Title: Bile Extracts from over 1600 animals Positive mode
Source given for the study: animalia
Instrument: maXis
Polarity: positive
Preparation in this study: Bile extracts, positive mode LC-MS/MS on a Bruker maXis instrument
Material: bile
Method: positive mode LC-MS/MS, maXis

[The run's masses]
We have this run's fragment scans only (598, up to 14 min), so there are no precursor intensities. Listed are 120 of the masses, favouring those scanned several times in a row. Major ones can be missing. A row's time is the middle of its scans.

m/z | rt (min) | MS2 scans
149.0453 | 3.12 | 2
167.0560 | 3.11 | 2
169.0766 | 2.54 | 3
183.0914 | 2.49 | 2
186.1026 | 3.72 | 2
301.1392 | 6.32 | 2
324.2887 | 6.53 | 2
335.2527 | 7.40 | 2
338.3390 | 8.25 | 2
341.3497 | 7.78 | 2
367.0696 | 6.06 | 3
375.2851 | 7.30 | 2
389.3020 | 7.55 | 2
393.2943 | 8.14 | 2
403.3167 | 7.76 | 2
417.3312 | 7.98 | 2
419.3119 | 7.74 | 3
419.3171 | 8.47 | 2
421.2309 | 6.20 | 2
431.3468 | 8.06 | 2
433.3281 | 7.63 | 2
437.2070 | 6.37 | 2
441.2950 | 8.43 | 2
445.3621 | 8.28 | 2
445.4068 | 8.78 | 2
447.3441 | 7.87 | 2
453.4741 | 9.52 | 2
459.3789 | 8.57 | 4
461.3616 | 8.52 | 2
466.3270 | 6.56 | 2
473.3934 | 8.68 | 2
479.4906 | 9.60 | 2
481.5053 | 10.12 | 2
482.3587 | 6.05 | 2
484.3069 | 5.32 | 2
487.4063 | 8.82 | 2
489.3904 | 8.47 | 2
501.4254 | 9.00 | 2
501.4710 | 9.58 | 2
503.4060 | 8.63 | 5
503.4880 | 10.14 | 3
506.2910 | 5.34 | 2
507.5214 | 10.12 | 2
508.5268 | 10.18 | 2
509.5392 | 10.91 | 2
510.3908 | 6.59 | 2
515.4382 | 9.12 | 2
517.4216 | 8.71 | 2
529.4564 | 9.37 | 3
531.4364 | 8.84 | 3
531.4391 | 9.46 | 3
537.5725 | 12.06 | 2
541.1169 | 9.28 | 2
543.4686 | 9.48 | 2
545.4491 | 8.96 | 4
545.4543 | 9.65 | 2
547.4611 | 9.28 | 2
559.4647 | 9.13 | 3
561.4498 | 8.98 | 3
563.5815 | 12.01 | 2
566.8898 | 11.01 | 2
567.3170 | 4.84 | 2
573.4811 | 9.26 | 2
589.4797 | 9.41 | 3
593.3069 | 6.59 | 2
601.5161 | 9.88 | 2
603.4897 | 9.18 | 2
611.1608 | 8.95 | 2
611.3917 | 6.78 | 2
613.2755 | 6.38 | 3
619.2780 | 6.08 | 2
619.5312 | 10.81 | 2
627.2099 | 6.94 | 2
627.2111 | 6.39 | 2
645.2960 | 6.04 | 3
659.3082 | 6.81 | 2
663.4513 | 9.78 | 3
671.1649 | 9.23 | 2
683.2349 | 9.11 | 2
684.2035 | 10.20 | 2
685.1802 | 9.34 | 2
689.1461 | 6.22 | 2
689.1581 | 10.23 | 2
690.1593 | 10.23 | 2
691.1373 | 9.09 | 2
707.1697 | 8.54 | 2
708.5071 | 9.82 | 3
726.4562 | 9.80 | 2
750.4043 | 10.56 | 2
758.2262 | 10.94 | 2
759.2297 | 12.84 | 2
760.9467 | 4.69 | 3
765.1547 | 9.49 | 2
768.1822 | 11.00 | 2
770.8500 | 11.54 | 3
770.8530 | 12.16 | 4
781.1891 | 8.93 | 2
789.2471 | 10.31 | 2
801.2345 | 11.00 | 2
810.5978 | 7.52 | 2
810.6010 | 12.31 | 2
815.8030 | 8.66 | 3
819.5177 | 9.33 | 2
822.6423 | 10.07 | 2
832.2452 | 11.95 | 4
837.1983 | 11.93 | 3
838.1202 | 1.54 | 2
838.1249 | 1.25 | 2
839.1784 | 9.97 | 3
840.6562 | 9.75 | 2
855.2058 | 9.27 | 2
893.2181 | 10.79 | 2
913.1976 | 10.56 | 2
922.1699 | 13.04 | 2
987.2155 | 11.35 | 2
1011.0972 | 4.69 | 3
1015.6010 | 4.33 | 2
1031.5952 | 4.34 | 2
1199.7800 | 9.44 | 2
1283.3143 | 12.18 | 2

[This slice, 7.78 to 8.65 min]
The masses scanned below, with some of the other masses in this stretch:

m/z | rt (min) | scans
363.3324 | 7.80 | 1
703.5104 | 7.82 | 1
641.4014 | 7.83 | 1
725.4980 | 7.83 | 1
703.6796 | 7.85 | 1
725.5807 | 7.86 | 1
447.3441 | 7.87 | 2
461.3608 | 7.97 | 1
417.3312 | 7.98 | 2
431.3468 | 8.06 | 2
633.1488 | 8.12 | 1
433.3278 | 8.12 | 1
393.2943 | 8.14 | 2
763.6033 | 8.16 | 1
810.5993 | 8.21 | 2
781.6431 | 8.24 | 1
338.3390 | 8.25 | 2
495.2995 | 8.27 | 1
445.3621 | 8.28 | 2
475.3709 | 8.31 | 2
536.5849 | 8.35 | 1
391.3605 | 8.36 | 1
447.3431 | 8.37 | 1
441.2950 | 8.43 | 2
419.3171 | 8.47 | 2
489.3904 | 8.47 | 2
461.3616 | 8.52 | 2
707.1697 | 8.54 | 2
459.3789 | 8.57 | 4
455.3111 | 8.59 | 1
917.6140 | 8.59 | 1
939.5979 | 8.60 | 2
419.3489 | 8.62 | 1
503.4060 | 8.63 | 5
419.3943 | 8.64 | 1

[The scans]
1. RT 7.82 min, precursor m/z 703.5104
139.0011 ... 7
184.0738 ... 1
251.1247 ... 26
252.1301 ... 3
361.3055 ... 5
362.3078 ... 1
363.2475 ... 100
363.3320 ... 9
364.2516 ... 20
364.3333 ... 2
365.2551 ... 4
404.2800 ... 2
Ion formula C40H72NaO8+; adduct and structure open. This scan alone may not settle the call.
Peaks: 363.2475: C20H36NaO4+; 361.3055: C22H42NaO2+; 251.1247: C12H20NaO4+

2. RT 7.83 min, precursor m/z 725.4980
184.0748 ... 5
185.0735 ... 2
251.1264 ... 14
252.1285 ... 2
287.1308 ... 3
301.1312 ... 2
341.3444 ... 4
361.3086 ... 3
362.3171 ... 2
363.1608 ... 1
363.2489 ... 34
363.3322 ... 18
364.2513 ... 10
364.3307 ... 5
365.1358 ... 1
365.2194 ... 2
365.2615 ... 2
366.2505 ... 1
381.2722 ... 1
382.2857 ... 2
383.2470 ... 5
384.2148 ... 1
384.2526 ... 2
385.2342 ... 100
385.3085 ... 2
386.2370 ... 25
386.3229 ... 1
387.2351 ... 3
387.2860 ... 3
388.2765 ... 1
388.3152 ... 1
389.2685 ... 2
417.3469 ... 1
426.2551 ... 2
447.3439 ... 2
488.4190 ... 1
Best ion formula, uncertain: C44H69O8+. This ion alone may not settle the call.
Peaks: 385.2342: C24H33O4+; 251.1264: C14H19O4+

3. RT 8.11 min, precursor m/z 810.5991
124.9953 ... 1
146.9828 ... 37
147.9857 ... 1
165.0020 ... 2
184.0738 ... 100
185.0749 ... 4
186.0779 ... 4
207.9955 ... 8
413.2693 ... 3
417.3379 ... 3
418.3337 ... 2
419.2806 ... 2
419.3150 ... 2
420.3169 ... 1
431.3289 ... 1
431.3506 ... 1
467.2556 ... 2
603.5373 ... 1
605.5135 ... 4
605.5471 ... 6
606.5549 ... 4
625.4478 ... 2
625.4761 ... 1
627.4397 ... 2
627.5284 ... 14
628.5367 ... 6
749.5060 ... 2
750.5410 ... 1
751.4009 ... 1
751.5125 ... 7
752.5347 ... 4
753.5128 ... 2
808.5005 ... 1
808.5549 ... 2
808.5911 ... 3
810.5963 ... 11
Likely the lipid PC 38:4 (C46H84NO8P, [M+H]+). This scan alone may not settle the call.
Peaks: 810.5963: C46H85NO8P+ (precursor); 628.5367: C37H75NO4P+ loss of C9H10O4; 605.5471: C39H73O4+; 605.5135: C38H69O5+; 146.9828: C4H4O4P+

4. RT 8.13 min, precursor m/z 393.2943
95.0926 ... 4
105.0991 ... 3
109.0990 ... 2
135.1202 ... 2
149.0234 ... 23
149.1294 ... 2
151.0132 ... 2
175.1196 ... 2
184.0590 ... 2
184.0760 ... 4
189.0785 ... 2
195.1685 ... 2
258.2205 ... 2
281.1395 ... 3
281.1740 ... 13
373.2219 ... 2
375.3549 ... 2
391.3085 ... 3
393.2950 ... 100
Best ion formula, uncertain: C22H42NaO4+. This scan alone may not settle the call.

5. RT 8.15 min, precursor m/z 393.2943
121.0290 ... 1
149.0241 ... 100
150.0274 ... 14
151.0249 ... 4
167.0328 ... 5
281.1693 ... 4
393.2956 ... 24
C22H42NaO4+; most likely C22H42O4 as [M+Na]+. No structure assigned.

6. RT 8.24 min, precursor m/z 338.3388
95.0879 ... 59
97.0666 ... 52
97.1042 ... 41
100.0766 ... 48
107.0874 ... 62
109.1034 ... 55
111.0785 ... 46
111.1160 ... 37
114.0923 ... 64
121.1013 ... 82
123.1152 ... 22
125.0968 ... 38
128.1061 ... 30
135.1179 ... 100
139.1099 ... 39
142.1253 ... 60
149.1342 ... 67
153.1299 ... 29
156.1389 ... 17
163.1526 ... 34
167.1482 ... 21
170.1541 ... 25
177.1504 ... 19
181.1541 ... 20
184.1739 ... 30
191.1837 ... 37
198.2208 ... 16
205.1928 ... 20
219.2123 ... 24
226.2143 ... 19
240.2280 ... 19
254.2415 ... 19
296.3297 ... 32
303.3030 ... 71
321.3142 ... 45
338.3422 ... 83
Ion formula C22H44NO+; adduct and structure open. This scan alone may not settle the call. Much of the strong signal is not assigned to this ion.

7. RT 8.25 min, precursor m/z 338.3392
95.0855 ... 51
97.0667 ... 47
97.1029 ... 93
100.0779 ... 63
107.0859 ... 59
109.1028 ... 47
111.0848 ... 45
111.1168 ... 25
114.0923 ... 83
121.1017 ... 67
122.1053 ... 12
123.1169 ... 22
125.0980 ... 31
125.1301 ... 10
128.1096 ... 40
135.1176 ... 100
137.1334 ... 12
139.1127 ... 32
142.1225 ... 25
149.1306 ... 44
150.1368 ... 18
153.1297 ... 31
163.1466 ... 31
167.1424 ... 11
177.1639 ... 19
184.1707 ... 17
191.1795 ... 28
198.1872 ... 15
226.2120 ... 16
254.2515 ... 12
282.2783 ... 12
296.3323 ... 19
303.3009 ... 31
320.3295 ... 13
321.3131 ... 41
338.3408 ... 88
Likely the lipid FA 22:1 amide (C22H43NO, [M+H]+). This scan alone may not settle the call.
Peaks: 338.3408: C22H44NO+ (precursor); 321.3131: C22H41O+ loss of NH3; 320.3295: C22H42N+ loss of H2O; 296.3323: C20H42N+ loss of C2H2O; 282.2783: C18H36NO+ loss of C4H8; 184.1707: C11H22NO+ loss of C11H22; 177.1639: C13H21+; 167.1424: C11H19O+ loss of C11H25N; 163.1466: C12H19+; 142.1225: C8H16NO+ loss of C14H28; 139.1127: C9H15O+ loss of C13H29N; 137.1334: C10H17+; 135.1176: C10H15+; 123.1169: C9H15+; 121.1017: C9H13+; 114.0923: C6H12NO+; 111.1168: C8H15+; 107.0859: C8H11+; 95.0855: C7H11+

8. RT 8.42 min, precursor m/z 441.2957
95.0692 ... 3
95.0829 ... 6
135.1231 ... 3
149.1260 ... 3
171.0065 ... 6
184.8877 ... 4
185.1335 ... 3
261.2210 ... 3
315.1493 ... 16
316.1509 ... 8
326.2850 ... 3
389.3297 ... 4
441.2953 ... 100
Best ion formula, uncertain: C26H42NaO4+.

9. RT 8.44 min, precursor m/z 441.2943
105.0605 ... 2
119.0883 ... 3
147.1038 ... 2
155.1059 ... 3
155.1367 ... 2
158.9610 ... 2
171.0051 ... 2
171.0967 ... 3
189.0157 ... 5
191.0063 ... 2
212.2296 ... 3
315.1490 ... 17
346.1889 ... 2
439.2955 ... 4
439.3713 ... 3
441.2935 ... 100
Ion formula C26H42NaO4+; adduct and structure open. This scan alone may not settle the call.

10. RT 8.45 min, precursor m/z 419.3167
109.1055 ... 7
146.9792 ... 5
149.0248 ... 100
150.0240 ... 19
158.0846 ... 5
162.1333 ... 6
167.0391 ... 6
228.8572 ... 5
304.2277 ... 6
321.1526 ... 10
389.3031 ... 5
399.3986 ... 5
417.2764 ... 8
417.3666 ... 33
Best ion formula, uncertain: C26H43O4+. This scan alone may not settle the call.

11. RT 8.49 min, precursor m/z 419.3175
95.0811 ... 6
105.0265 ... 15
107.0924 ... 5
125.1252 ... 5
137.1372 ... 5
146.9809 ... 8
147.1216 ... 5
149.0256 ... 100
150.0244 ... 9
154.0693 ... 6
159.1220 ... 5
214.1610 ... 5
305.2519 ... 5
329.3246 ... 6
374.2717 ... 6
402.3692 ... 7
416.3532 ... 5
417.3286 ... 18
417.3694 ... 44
Best ion formula, uncertain: C26H43O4+. This scan alone may not settle the call. Much of the strong signal is not assigned to this ion.

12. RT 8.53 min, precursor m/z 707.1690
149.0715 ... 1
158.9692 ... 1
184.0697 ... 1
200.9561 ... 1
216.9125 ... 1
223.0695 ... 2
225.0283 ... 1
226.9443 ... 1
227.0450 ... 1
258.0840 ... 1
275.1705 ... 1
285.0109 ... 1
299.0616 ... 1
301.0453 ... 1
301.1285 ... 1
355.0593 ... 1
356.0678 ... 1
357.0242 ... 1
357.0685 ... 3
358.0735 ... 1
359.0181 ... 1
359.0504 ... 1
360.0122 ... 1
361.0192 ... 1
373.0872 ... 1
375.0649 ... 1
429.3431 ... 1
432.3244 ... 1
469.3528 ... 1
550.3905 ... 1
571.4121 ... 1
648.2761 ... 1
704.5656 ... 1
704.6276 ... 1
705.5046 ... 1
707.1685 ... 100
Likely siloxane background ion. This scan alone may not settle the call.

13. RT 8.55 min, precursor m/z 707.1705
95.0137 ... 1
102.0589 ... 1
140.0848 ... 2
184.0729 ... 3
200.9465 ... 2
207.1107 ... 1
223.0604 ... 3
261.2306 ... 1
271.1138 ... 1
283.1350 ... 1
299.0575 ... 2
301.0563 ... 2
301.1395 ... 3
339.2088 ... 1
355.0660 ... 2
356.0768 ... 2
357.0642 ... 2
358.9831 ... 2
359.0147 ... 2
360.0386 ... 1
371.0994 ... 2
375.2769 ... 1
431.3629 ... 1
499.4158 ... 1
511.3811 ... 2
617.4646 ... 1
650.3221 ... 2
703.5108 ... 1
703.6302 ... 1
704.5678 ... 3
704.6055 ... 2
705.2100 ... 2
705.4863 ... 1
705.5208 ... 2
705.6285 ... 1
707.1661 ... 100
Likely siloxane background ion. This scan alone may not settle the call.

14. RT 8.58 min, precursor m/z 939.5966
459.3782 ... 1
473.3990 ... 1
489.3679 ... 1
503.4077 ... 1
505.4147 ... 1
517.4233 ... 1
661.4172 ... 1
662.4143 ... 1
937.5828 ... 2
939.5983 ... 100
Best ion formula, uncertain: C51H88O13P+. This scan alone may not settle the call.
Peaks: 939.5983: C51H88O13P+ (precursor); 517.4233: C33H57O4+; 503.4077: C32H55O4+; 473.3990: C31H53O3+

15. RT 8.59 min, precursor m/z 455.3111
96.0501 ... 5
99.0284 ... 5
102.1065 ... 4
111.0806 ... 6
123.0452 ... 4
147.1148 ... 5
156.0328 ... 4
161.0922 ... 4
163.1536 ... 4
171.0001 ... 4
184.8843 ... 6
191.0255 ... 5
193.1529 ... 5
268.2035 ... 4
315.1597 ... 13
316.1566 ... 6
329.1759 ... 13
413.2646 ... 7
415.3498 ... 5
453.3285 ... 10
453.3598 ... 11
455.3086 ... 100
Best ion formula, uncertain: C27H44NaO4+. This scan alone may not settle the call.

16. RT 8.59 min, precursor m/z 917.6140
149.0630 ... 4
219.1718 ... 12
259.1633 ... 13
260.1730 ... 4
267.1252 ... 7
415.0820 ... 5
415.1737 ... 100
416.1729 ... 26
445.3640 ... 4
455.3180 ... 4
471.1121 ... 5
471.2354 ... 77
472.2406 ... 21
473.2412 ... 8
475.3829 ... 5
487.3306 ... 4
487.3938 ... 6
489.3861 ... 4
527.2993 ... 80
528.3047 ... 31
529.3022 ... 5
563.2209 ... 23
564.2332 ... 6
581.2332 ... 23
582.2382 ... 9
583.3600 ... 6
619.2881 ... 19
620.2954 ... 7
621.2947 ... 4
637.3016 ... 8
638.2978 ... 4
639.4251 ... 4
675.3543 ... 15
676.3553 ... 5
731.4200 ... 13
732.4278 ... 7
[M+H]+ of C56H84O10; best candidate, uncertain: CC(C)(C)c1cc(CCC(=O)OCC(CO)(COC(=O)CCc2cc(C(C)(C)C)c(O)c(C(C)(C)C)c2)COC(=O)CCc2cc(C(C)(C)C)c(O)c(C(C)(C)C)c2)cc(C(C)(C)C)c1O. This scan alone may not settle the call.
Ranked candidates for C56H84O10 [M+H]+: 63% CC(C)(C)c1cc(CCC(=O)OCC(CO)(COC(=O)CCc2cc(C(C)(C)C)c(O)c(C(C)(C)C)c2)COC(=O)CCc2cc(C(C)(C)C)c(O)c(C(C)(C)C)c2)cc(C(C)(C)C)c1O; 37% none of these
Peaks: 731.4200: C44H59O9+ loss of C12H26O; 675.3543: C40H51O9+; 637.3016: C36H45O10+; 619.2881: C36H43O9+; 583.3600: C35H51O7+; 581.2332: C32H37O10+; 527.2993: C31H43O7+; 487.3938: C35H51O+; 471.2354: C27H35O7+; 445.3640: C29H49O3+; 415.1737: C23H27O7+; 415.0820: C24H15O7+

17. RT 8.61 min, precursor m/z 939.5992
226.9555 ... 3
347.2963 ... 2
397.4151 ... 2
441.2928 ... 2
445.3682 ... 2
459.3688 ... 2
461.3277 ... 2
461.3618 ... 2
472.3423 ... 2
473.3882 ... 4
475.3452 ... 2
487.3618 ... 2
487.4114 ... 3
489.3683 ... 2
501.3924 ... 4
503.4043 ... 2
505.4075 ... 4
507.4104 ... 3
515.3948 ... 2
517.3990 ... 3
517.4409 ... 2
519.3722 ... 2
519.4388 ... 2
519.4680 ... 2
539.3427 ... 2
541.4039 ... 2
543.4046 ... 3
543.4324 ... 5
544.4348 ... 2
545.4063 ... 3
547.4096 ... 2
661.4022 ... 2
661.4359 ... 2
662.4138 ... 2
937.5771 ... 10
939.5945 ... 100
Comes out with scan 16, and together they fit one molecule, C56H84O10, as [M+H]+ there and [M+Na]+ here. Going by this scan only: Best ion formula, uncertain: C51H88O13P+. This scan alone may not settle the call.
Peaks: 939.5945: C51H88O13P+ (precursor); 661.4022: C34H62O10P+; 541.4039: C31H58O5P+; 519.4388: C33H59O4+; 515.3948: C29H55O7+; 501.3924: C32H53O4+; 487.4114: C32H55O3+; 487.3618: C27H51O7+; 461.3618: C29H49O4+; 461.3277: C28H45O5+; 459.3688: C26H51O6+; 445.3682: C29H49O3+; 347.2963: C23H39O2+

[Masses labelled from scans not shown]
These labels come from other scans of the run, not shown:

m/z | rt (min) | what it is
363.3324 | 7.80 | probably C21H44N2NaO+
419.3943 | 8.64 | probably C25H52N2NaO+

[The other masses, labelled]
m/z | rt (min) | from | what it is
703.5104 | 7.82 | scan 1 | probably C40H72NaO8+
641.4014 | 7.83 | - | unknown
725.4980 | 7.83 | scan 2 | tentatively C44H69O8+
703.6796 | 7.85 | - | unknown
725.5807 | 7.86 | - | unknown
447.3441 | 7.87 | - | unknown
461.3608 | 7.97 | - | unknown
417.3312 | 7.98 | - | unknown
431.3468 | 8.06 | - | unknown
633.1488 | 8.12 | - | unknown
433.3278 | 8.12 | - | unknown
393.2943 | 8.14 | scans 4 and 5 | probably C22H42O4 [M+Na]+
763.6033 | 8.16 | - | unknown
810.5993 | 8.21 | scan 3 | likely PC 38:4, C46H84NO8P [M+H]+
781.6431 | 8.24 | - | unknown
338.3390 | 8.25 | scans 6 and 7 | likely FA 22:1 amide, C22H43NO [M+H]+, usually a lab contaminant
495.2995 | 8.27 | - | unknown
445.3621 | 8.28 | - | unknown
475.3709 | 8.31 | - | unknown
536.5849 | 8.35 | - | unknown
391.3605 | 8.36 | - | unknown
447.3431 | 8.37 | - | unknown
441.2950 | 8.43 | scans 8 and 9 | tentatively C26H42NaO4+
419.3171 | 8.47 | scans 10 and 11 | tentatively C26H43O4+
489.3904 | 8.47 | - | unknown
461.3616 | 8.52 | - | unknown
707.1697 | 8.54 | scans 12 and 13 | probably a siloxane background ion
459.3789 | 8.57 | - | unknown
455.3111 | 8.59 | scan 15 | tentatively C27H44NaO4+
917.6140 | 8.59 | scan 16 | tentatively CC(C)(C)c1cc(CCC(=O)OCC(CO)(COC(=O)CCc2cc(C(C)(C)C)c(O)c(C(C)(C)C)c2)COC(=O)CCc2cc(C(C)(C)C)c(O)c(C(C)(C)C)c2)cc(C(C)(C)C)c1O, C56H84O10 [M+H]+, usually a lab contaminant
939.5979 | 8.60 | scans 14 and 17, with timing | tentatively C51H88O13P+, though it may just be [M+Na]+ of the molecule that gives 917.6140 (C56H84O10), usually a lab contaminant
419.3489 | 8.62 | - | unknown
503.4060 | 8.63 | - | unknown